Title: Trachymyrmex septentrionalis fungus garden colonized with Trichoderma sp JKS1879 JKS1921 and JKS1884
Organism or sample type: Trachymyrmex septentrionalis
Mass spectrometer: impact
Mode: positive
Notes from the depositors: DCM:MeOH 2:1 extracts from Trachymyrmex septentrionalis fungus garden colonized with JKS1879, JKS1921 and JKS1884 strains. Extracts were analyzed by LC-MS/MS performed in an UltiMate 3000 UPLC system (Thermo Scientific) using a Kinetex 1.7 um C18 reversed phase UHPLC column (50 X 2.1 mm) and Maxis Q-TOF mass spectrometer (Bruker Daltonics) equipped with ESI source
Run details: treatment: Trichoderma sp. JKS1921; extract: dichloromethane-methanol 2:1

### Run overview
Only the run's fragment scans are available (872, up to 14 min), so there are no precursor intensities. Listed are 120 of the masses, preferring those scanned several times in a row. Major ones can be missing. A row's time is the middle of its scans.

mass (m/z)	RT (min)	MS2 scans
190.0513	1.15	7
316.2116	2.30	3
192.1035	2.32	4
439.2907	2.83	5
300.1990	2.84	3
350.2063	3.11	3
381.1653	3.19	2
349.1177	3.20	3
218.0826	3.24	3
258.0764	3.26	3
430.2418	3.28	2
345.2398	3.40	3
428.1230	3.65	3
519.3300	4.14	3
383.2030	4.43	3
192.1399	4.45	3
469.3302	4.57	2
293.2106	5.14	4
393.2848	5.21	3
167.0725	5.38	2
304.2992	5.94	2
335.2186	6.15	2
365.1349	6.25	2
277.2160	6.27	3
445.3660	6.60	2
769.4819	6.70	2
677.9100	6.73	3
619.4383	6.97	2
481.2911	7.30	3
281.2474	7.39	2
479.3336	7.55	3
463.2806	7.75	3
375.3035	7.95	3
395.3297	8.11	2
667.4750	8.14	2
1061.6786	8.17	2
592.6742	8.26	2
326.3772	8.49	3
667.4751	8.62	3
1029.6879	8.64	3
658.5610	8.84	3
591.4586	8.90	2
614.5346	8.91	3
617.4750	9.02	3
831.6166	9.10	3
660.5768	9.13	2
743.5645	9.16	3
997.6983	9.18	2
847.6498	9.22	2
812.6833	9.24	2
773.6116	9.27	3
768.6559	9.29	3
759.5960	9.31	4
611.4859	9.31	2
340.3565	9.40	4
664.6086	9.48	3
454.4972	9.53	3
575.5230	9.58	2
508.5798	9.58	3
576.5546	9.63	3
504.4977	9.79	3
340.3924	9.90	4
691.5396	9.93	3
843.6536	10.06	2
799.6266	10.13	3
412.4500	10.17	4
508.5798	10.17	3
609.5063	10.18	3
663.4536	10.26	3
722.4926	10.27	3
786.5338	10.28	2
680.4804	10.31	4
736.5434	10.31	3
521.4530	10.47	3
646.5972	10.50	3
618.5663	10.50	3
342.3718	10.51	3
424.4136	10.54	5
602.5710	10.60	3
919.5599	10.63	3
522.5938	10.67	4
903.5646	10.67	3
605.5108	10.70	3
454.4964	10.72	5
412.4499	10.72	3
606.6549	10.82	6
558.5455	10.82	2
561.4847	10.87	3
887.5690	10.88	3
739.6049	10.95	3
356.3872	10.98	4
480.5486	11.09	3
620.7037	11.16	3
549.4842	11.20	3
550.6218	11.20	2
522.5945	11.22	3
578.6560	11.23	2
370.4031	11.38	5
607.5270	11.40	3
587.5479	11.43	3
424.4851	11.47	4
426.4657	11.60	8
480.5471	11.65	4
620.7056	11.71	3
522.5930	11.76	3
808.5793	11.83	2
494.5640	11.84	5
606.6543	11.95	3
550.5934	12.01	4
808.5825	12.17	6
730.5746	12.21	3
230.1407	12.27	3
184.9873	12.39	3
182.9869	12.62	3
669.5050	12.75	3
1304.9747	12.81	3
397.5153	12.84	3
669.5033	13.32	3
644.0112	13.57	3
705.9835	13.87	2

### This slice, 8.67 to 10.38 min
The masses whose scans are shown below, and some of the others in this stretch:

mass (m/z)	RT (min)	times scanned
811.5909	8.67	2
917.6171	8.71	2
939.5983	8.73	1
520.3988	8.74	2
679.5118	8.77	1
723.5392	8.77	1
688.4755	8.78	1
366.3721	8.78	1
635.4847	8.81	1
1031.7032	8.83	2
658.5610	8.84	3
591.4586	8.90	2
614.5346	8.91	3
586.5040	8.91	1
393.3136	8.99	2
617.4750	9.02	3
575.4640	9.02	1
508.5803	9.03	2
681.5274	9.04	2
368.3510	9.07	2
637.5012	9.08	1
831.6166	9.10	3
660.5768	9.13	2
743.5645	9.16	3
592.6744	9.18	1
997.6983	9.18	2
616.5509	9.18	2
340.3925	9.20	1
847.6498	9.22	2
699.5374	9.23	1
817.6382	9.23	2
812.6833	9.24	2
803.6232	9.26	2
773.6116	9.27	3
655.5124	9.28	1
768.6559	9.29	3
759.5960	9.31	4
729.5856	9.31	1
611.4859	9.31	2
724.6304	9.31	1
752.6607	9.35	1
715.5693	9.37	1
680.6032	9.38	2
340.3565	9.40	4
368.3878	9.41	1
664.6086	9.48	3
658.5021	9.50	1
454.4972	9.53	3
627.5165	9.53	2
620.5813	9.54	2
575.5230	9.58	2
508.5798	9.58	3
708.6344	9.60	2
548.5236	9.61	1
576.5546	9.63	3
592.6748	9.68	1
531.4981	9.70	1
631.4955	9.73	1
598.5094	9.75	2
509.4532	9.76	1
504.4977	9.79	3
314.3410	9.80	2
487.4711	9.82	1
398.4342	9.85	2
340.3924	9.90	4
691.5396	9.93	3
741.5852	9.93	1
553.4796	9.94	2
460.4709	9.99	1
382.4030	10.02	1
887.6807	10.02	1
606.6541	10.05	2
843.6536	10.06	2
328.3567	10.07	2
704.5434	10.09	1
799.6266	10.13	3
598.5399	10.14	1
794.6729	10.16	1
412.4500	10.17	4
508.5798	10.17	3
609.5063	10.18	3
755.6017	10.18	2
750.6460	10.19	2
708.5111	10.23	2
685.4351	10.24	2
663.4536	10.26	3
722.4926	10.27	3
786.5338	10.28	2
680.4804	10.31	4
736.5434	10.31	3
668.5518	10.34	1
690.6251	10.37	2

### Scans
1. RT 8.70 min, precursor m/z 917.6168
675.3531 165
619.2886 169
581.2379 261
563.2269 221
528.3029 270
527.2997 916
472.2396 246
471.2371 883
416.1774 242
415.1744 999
[M+H]+ of C56H84O10; best candidate, uncertain: CC(C)(C)c1cc(CCC(=O)OCC(CO)(COC(=O)CCc2cc(C(C)(C)C)c(O)c(C(C)(C)C)c2)COC(=O)CCc2cc(C(C)(C)C)c(O)c(C(C)(C)C)c2)cc(C(C)(C)C)c1O. A better scan would help confirm this.
Structure candidates for C56H84O10 [M+H]+, most likely first:
65% CC(C)(C)c1cc(CCC(=O)OCC(CO)(COC(=O)CCc2cc(C(C)(C)C)c(O)c(C(C)(C)C)c2)COC(=O)CCc2cc(C(C)(C)C)c(O)c(C(C)(C)C)c2)cc(C(C)(C)C)c1O
35% none of these
Peak formulas, by exact mass:
675.3531: C40H51O9+
619.2886: C36H43O9+
581.2379: C32H37O10+
563.2269: C32H35O9+
527.2997: C31H43O7+

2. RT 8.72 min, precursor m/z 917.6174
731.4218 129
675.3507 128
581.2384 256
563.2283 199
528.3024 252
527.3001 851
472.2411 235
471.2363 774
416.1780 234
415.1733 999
[M+H]+ of C56H84O10; best candidate, uncertain: CC(C)(C)c1cc(CCC(=O)OCC(CO)(COC(=O)CCc2cc(C(C)(C)C)c(O)c(C(C)(C)C)c2)COC(=O)CCc2cc(C(C)(C)C)c(O)c(C(C)(C)C)c2)cc(C(C)(C)C)c1O. A better scan would help confirm this.
Structure candidates for C56H84O10 [M+H]+, most likely first:
65% CC(C)(C)c1cc(CCC(=O)OCC(CO)(COC(=O)CCc2cc(C(C)(C)C)c(O)c(C(C)(C)C)c2)COC(=O)CCc2cc(C(C)(C)C)c(O)c(C(C)(C)C)c2)cc(C(C)(C)C)c1O
35% none of these
Peak formulas, by exact mass:
731.4218: C44H59O9+
581.2384: C32H37O10+
563.2283: C32H35O9+
527.3001: C31H43O7+
471.2363: C34H31O2+
415.1733: C30H23O2+

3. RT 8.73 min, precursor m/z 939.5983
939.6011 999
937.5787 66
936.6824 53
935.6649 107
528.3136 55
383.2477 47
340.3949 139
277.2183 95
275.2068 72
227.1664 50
Elutes with scan 1, and together they fit one molecule, C56H84O10, as [M+H]+ there and [M+Na]+ here. The ion is then C56H84NaO10+.
Peak formulas, by exact mass:
939.6011: C56H84NaO10+ precursor
528.3136: C31H44O7+•
383.2477: C21H35O6+
277.2183: C18H29O2+
227.1664: C13H23O3+

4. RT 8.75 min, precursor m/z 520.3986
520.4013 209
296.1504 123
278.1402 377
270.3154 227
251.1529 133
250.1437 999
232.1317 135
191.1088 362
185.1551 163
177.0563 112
Ranked ion formulas (unconfirmed): C31H54NO5+ 0.70. Assuming C31H54NO5+: fragments: 296.1504 C15H22NO5+, 278.1402 C15H20NO4+, 270.3154 C18H40N+, 250.1437 C14H20NO3+, 191.1088 C12H15O2+, 185.1551 C11H21O2+, 177.0563 C10H9O3+.

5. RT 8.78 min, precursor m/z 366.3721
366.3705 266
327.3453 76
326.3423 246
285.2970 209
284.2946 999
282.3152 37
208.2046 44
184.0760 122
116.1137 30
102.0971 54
[M+H]+ of C24H47NO; a weak lead is N-cyclohexyloctadecanamide, CCCCCCCCCCCCCCCCCC(=O)NC1CCCCC1 or something close to it.
Peak formulas, by exact mass:
326.3423: C21H44NO+ (C3H4 lost)
284.2946: C18H38NO+ (C6H10 lost)

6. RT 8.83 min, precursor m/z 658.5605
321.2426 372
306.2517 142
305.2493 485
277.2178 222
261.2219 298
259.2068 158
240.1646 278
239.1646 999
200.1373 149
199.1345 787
Unassigned.

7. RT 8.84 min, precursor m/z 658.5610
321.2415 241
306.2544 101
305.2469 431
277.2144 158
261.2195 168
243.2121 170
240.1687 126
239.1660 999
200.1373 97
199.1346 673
Unassigned.

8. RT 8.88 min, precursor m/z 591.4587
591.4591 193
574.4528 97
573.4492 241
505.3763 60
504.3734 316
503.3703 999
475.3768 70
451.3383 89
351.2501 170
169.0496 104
Losses from the precursor: H2O to 573.4492.

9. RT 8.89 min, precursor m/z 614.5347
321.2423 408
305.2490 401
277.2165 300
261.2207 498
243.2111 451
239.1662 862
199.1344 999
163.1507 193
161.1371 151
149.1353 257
No confident match or formula.

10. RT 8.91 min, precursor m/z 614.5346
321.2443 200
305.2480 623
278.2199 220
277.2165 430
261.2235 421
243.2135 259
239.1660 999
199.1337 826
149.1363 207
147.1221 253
Unknown.

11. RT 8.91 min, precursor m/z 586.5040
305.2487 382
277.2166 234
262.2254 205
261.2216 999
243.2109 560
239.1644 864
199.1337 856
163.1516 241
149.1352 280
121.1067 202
Ranked ion formulas (unconfirmed): C34H68NO6+ 0.67. The first would be C34H64O6 as [M+NH4]+. Assuming C34H68NO6+: assigned ions: 305.2487 C20H33O2+, 277.2166 C18H29O2+, 261.2216 C18H29O+, 243.2109 C18H27+, 239.1644 C14H23O3+, 199.1337 C11H19O3+.

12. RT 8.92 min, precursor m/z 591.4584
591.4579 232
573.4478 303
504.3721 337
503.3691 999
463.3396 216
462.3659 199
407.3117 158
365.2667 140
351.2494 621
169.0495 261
Ranked ion formulas (unconfirmed): C31H63N2O8+ 0.37.

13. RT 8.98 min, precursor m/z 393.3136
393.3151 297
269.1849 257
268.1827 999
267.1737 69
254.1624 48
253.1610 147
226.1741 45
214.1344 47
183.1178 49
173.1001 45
Tentative composition C28H41O+. A better scan would help confirm this.
Structure candidates, most likely first:
18% Ergosta-4,6,8(14),22-tetraen-3-one, CC(C)C(C)C=CC(C)C1CCC2=C3C=CC4=CC(=O)CCC4(C)C3CCC21C as [M+H]+
15% Ergosterol peroxide, CC(C)C(C)C=CC(C)C1CCC2C1(C)CCC1C23C=CC2(CC(O)CCC12C)OO3 as [M+H-2H2O]+
67% none of these
Peak formulas, by exact mass:
393.3151: C28H41O+ precursor
268.1827: C19H24O+•
267.1737: C19H23O+
253.1610: C18H21O+
183.1178: C14H15+

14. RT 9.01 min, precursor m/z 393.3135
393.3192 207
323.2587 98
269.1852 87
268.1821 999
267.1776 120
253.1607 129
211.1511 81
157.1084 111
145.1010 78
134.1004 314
Tentative composition C28H41O+.
Structure candidates, most likely first:
25% Ergosterol peroxide, CC(C)C(C)C=CC(C)C1CCC2C1(C)CCC1C23C=CC2(CC(O)CCC12C)OO3 as [M+H-2H2O]+
6% 3beta,5alpha-dihydroxyergosta-7,22-dien-6-one, CC(C)C(C)C=CC(C)C1CCC2C3=CC(=O)C4(O)CC(O)CCC4(C)C3CCC21C as [M+H-2H2O]+
3% ergosta-4,6,8,22-tetraen-3-one, CC(C)C(C)C=CC(C)C1CCC2C3=C(CCC21C)C1(C)CCC(=O)C=C1C=C3 as [M+H]+
66% none of these
Peak formulas, by exact mass:
393.3192: C28H41O+ precursor
268.1821: C19H24O+•
267.1776: C19H23O+
253.1607: C18H21O+
145.1010: C11H13+

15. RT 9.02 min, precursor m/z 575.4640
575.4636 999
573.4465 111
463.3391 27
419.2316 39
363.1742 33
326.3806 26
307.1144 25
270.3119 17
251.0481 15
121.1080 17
Unknown.

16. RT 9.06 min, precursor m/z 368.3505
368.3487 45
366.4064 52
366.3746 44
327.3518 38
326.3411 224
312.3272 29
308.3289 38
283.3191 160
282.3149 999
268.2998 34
Composition C23H46NO2+; not identified further.
Peak formulas, by exact mass:
326.3411: C21H44NO+ (C2H2O lost)
282.3149: C19H40N+ (C4H6O2 lost)

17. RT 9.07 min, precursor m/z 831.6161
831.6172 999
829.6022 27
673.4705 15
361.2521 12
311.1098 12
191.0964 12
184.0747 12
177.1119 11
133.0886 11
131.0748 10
Unassigned.

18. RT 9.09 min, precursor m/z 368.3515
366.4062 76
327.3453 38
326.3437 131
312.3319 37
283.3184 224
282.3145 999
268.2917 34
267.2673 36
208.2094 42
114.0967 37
Composition C23H46NO2+; not identified further. A better scan would help confirm this.

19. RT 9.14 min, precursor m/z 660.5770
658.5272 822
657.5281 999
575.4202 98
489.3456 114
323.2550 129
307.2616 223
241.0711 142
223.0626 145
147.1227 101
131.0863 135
Fragments with one fitting formula: 131.0863 C10H11+.

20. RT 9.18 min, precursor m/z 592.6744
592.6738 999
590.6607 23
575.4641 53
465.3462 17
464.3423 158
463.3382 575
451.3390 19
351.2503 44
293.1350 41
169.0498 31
Tentative composition C41H86N+.

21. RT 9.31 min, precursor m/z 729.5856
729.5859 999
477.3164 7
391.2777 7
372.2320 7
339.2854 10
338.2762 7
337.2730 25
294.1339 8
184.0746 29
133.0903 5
sphingomyelin; SM 36:2;O2; C41H81N2O6P; [M+H]+.
Peak formulas, by exact mass:
729.5859: C41H82N2O6P+ precursor
184.0746: C5H15NO4P+

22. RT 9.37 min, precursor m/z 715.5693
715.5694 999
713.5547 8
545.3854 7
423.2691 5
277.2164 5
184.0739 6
[M+H]+ of SM 35:2;O2, C40H79N2O6P (rule-based lipid annotation).
Peak formulas, by exact mass:
277.2164: C18H29O2+
184.0739: C5H15NO4P+

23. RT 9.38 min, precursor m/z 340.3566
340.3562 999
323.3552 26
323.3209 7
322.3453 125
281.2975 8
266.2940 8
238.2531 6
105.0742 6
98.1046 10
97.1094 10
Composition C22H46NO+; not identified further. A better scan would help confirm this.

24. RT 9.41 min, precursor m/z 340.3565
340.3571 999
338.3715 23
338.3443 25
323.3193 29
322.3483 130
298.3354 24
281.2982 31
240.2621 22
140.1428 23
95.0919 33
Tentative composition C22H46NO+.

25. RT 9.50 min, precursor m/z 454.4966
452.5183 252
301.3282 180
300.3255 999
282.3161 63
Tentative composition C30H64NO+.
Peak formulas, by exact mass:
300.3255: C19H42NO+
282.3161: C19H40N+

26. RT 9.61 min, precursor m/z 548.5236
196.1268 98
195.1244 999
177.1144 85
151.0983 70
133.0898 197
C32H70NO5+; most likely C32H66O5 as [M+NH4]+. No structure assigned.
Structure candidates for C32H66O5 [M+NH4]+, most likely first:
20% CCCCCCCCCCCCCCCCCCCCCCCCOCCOCCOCCOCCO (in silico)
80% none of these
Peak formulas, by exact mass:
195.1244: C8H19O5+
151.0983: C6H15O4+

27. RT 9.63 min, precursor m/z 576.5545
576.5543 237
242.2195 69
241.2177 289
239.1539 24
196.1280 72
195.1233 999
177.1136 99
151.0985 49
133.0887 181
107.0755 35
C34H74NO5+; most likely C34H70O5 as [M+NH4]+. No structure assigned.
Structure candidates for C34H70O5 [M+NH4]+, most likely first:
15% CCCCCCCCCCCCCCCCCCCCCCCCCCOCCOCCOCCOCCO (in silico)
5% CCCCCCCCCCCCCOCCOCCOCCOCCOCCCCCCCCCCCCC
80% none of these
Peak formulas, by exact mass:
576.5543: C34H74NO5+ precursor
241.2177: C15H29O2+
195.1233: C8H19O5+
151.0985: C6H15O4+

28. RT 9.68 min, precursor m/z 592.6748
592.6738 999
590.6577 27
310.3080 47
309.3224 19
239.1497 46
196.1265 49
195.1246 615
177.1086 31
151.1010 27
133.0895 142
Tentative composition C41H86N+. A better scan would help confirm this.

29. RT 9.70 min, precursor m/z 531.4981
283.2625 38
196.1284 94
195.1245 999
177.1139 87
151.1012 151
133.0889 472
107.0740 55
Tentative composition C32H67O5+. This ion alone may not settle the call.
Peak formulas, by exact mass:
195.1245: C8H19O5+

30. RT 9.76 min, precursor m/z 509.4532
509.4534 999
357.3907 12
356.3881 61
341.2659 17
Composition C30H62NaO4+; not identified further. This ion alone may not settle the call.

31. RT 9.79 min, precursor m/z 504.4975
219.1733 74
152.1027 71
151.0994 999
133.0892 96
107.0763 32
Composition C30H66NO4+; not identified further.

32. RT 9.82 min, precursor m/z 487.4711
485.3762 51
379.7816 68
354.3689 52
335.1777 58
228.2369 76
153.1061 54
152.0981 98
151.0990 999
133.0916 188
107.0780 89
Tentative composition C30H63O4+. Much of the strong signal is not assigned to this ion.

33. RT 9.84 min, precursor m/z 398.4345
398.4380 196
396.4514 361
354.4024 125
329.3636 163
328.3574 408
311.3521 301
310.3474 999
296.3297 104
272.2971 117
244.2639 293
Tentative composition C26H56NO+. A better scan would help confirm this.
Peak formulas, by exact mass:
398.4380: C26H56NO+ precursor
328.3574: C21H46NO+ (C5H10 lost)
310.3474: C21H44N+ (C5H12O lost)
272.2971: C17H38NO+
244.2639: C15H34NO+

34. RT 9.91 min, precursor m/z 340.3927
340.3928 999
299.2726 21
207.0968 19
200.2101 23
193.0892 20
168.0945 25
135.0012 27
Tentative composition C23H50N+. A better scan would help confirm this.

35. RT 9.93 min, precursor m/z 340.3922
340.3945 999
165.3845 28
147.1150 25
Tentative composition C23H50N+. A better scan would help confirm this.

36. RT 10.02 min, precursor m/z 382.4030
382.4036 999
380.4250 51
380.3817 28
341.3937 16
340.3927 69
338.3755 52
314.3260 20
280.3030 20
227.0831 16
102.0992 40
Tentative composition C25H52NO+.

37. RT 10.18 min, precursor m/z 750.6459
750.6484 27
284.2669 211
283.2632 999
Ranked ion formulas (unconfirmed): C42H88NO9+ 0.13.

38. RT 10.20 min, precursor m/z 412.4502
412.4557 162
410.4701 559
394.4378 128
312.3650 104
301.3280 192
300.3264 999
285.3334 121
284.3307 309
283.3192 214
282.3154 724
Tentative composition C27H58NO+. A better scan would help confirm this.
Peak formulas, by exact mass:
412.4557: C27H58NO+ precursor
312.3650: C21H46N+
300.3264: C19H42NO+
284.3307: C19H42N+
282.3154: C19H40N+

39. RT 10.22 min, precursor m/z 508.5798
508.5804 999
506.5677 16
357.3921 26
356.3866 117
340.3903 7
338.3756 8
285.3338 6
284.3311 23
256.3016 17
Composition C35H74N+; not identified further. A better scan would help confirm this.

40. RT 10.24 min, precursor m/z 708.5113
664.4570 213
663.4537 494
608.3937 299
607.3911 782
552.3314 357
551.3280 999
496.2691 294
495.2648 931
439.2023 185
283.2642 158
Ranked ion formulas (unconfirmed): C37H75NO9P+ 0.12.

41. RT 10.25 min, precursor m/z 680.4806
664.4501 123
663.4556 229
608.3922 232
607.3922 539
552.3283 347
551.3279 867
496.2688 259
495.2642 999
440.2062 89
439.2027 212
Tentative composition C42H67NO4P+. Likely class: Organic phosphoric acids and derivatives.
Peak formulas, by exact mass:
664.4501: C41H63NO4P+ (CH4 lost)
663.4556: C42H64O4P+ (NH3 lost)
608.3922: C37H55NO4P+ (C5H12 lost)
607.3922: C38H56O4P+ (C4H11N lost)
551.3279: C34H48O4P+
439.2027: C26H32O4P+

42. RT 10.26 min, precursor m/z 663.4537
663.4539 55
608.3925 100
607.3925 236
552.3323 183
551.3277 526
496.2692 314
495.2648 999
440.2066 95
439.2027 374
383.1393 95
[M+H]+ of Tris(2,4-di-tert-butylphenyl)phosphate (C42H63O4P); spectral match. CC(C)(C)c1ccc(OP(=O)(Oc2ccc(C(C)(C)C)cc2C(C)(C)C)Oc2ccc(C(C)(C)C)cc2C(C)(C)C)c(C(C)(C)C)c1. Class: Organic acids and derivatives > Organic phosphoric acids and derivatives.
Peak formulas, by exact mass:
663.4539: C42H64O4P+ precursor
607.3925: C38H56O4P+ (C4H8 lost)
551.3277: C34H48O4P+
495.2648: C30H40O4P+
439.2027: C26H32O4P+

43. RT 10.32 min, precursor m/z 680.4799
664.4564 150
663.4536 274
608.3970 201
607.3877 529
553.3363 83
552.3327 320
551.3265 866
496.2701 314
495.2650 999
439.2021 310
Appears at about the same time as scan 42, and together they fit one molecule, C42H63O4P, as [M+H]+ there and [M+NH4]+ here. Likely Tris(2,4-di-tert-butylphenyl)phosphate, CC(C)(C)c1ccc(OP(=O)(Oc2ccc(C(C)(C)C)cc2C(C)(C)C)Oc2ccc(C(C)(C)C)cc2C(C)(C)C)c(C(C)(C)C)c1 (C42H63O4P, [M+NH4]+).

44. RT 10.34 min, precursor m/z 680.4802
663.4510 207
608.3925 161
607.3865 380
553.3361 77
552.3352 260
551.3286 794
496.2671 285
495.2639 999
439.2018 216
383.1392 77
Appears at about the same time as scan 42, and the two masses fit one molecule, C42H63O4P, as [M+H]+ there and [M+NH4]+ here. So this ion is probably C42H67NO4P+.

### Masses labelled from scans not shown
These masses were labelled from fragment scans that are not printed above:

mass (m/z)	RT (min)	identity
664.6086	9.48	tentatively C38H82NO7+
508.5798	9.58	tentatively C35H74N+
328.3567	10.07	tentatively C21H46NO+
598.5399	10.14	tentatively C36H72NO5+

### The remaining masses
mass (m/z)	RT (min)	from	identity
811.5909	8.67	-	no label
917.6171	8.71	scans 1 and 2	tentatively CC(C)(C)c1cc(CCC(=O)OCC(CO)(COC(=O)CCc2cc(C(C)(C)C)c(O)c(C(C)(C)C)c2)COC(=O)CCc2cc(C(C)(C)C)c(O)c(C(C)(C)C)c2)cc(C(C)(C)C)c1O, C56H84O10 [M+H]+, usually a lab contaminant
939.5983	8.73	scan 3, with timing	probably [M+Na]+ of the molecule that gives 917.6171 (C56H84O10), usually a lab contaminant
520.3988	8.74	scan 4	no label
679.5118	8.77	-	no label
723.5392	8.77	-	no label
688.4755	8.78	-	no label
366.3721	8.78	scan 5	tentatively N-cyclohexyloctadecanamide or an isomer, C24H47NO [M+H]+, usually a lab contaminant
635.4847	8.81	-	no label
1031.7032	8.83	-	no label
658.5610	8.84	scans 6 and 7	no label
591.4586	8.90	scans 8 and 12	no label
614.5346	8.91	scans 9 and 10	no label
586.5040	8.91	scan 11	no label
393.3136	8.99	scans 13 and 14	tentatively C28H41O+
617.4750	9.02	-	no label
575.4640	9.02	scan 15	no label
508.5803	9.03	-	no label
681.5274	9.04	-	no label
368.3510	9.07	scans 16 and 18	C23H46NO2+
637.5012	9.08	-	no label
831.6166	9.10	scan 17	no label
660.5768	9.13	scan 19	no label
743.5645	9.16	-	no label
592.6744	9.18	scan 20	tentatively C41H86N+
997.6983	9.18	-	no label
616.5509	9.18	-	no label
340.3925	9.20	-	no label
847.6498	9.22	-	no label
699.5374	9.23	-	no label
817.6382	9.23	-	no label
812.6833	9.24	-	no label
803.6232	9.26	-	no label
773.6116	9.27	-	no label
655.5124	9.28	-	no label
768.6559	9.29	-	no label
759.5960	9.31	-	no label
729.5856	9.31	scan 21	SM 36:2;O2, C41H81N2O6P [M+H]+
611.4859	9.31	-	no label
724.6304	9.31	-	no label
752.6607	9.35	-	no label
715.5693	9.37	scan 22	SM 35:2;O2, C40H79N2O6P [M+H]+
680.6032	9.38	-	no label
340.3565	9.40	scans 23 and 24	probably C22H46NO+
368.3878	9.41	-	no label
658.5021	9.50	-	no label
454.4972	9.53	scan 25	tentatively C30H64NO+
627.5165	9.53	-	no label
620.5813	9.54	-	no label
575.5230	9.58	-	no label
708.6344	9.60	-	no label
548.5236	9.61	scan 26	probably C32H66O5 [M+NH4]+
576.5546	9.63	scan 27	probably C34H70O5 [M+NH4]+
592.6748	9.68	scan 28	tentatively C41H86N+
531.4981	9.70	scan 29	tentatively C32H67O5+
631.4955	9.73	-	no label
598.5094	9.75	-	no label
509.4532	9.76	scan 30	probably C30H62NaO4+
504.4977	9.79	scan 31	probably C30H66NO4+
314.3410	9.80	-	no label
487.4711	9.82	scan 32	tentatively C30H63O4+ (the spectrum may be mixed)
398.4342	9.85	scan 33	tentatively C26H56NO+
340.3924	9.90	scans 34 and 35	tentatively C23H50N+
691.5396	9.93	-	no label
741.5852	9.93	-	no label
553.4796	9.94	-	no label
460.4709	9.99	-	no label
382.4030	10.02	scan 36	tentatively C25H52NO+
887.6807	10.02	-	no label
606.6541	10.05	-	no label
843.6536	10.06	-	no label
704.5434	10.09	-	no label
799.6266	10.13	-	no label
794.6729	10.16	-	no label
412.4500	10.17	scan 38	tentatively C27H58NO+
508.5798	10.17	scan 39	probably C35H74N+
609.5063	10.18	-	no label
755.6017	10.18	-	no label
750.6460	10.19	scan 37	no label
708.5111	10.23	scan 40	no label
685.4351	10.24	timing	probably [M+Na]+ of the molecule that gives 663.4536 (putatively Tris(2,4-di-tert-butylphenyl)phosphate), usually a lab contaminant
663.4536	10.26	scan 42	putatively Tris(2,4-di-tert-butylphenyl)phosphate, C42H63O4P [M+H]+, usually a lab contaminant
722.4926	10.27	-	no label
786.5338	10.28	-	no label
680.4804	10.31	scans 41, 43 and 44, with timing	probably [M+NH4]+ of the molecule that gives 663.4536 (putatively Tris(2,4-di-tert-butylphenyl)phosphate), usually a lab contaminant
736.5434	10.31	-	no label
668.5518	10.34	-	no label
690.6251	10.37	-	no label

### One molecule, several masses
- At 8.71 min, 2 masses probably come from one molecule, tentatively CC(C)(C)c1cc(CCC(=O)OCC(CO)(COC(=O)CCc2cc(C(C)(C)C)c(O)c(C(C)(C)C)c2)COC(=O)CCc2cc(C(C)(C)C)c(O)c(C(C)(C)C)c2)cc(C(C)(C)C)c1O (C56H84O10), usually a lab contaminant: 917.6171 [M+H]+ and 939.5983 [M+Na]+.
- At 10.26 min, 3 masses probably come from one molecule, putatively Tris(2,4-di-tert-butylphenyl)phosphate (C42H63O4P), usually a lab contaminant: 663.4536 [M+H]+, 685.4351 [M+Na]+ and 680.4804 [M+NH4]+.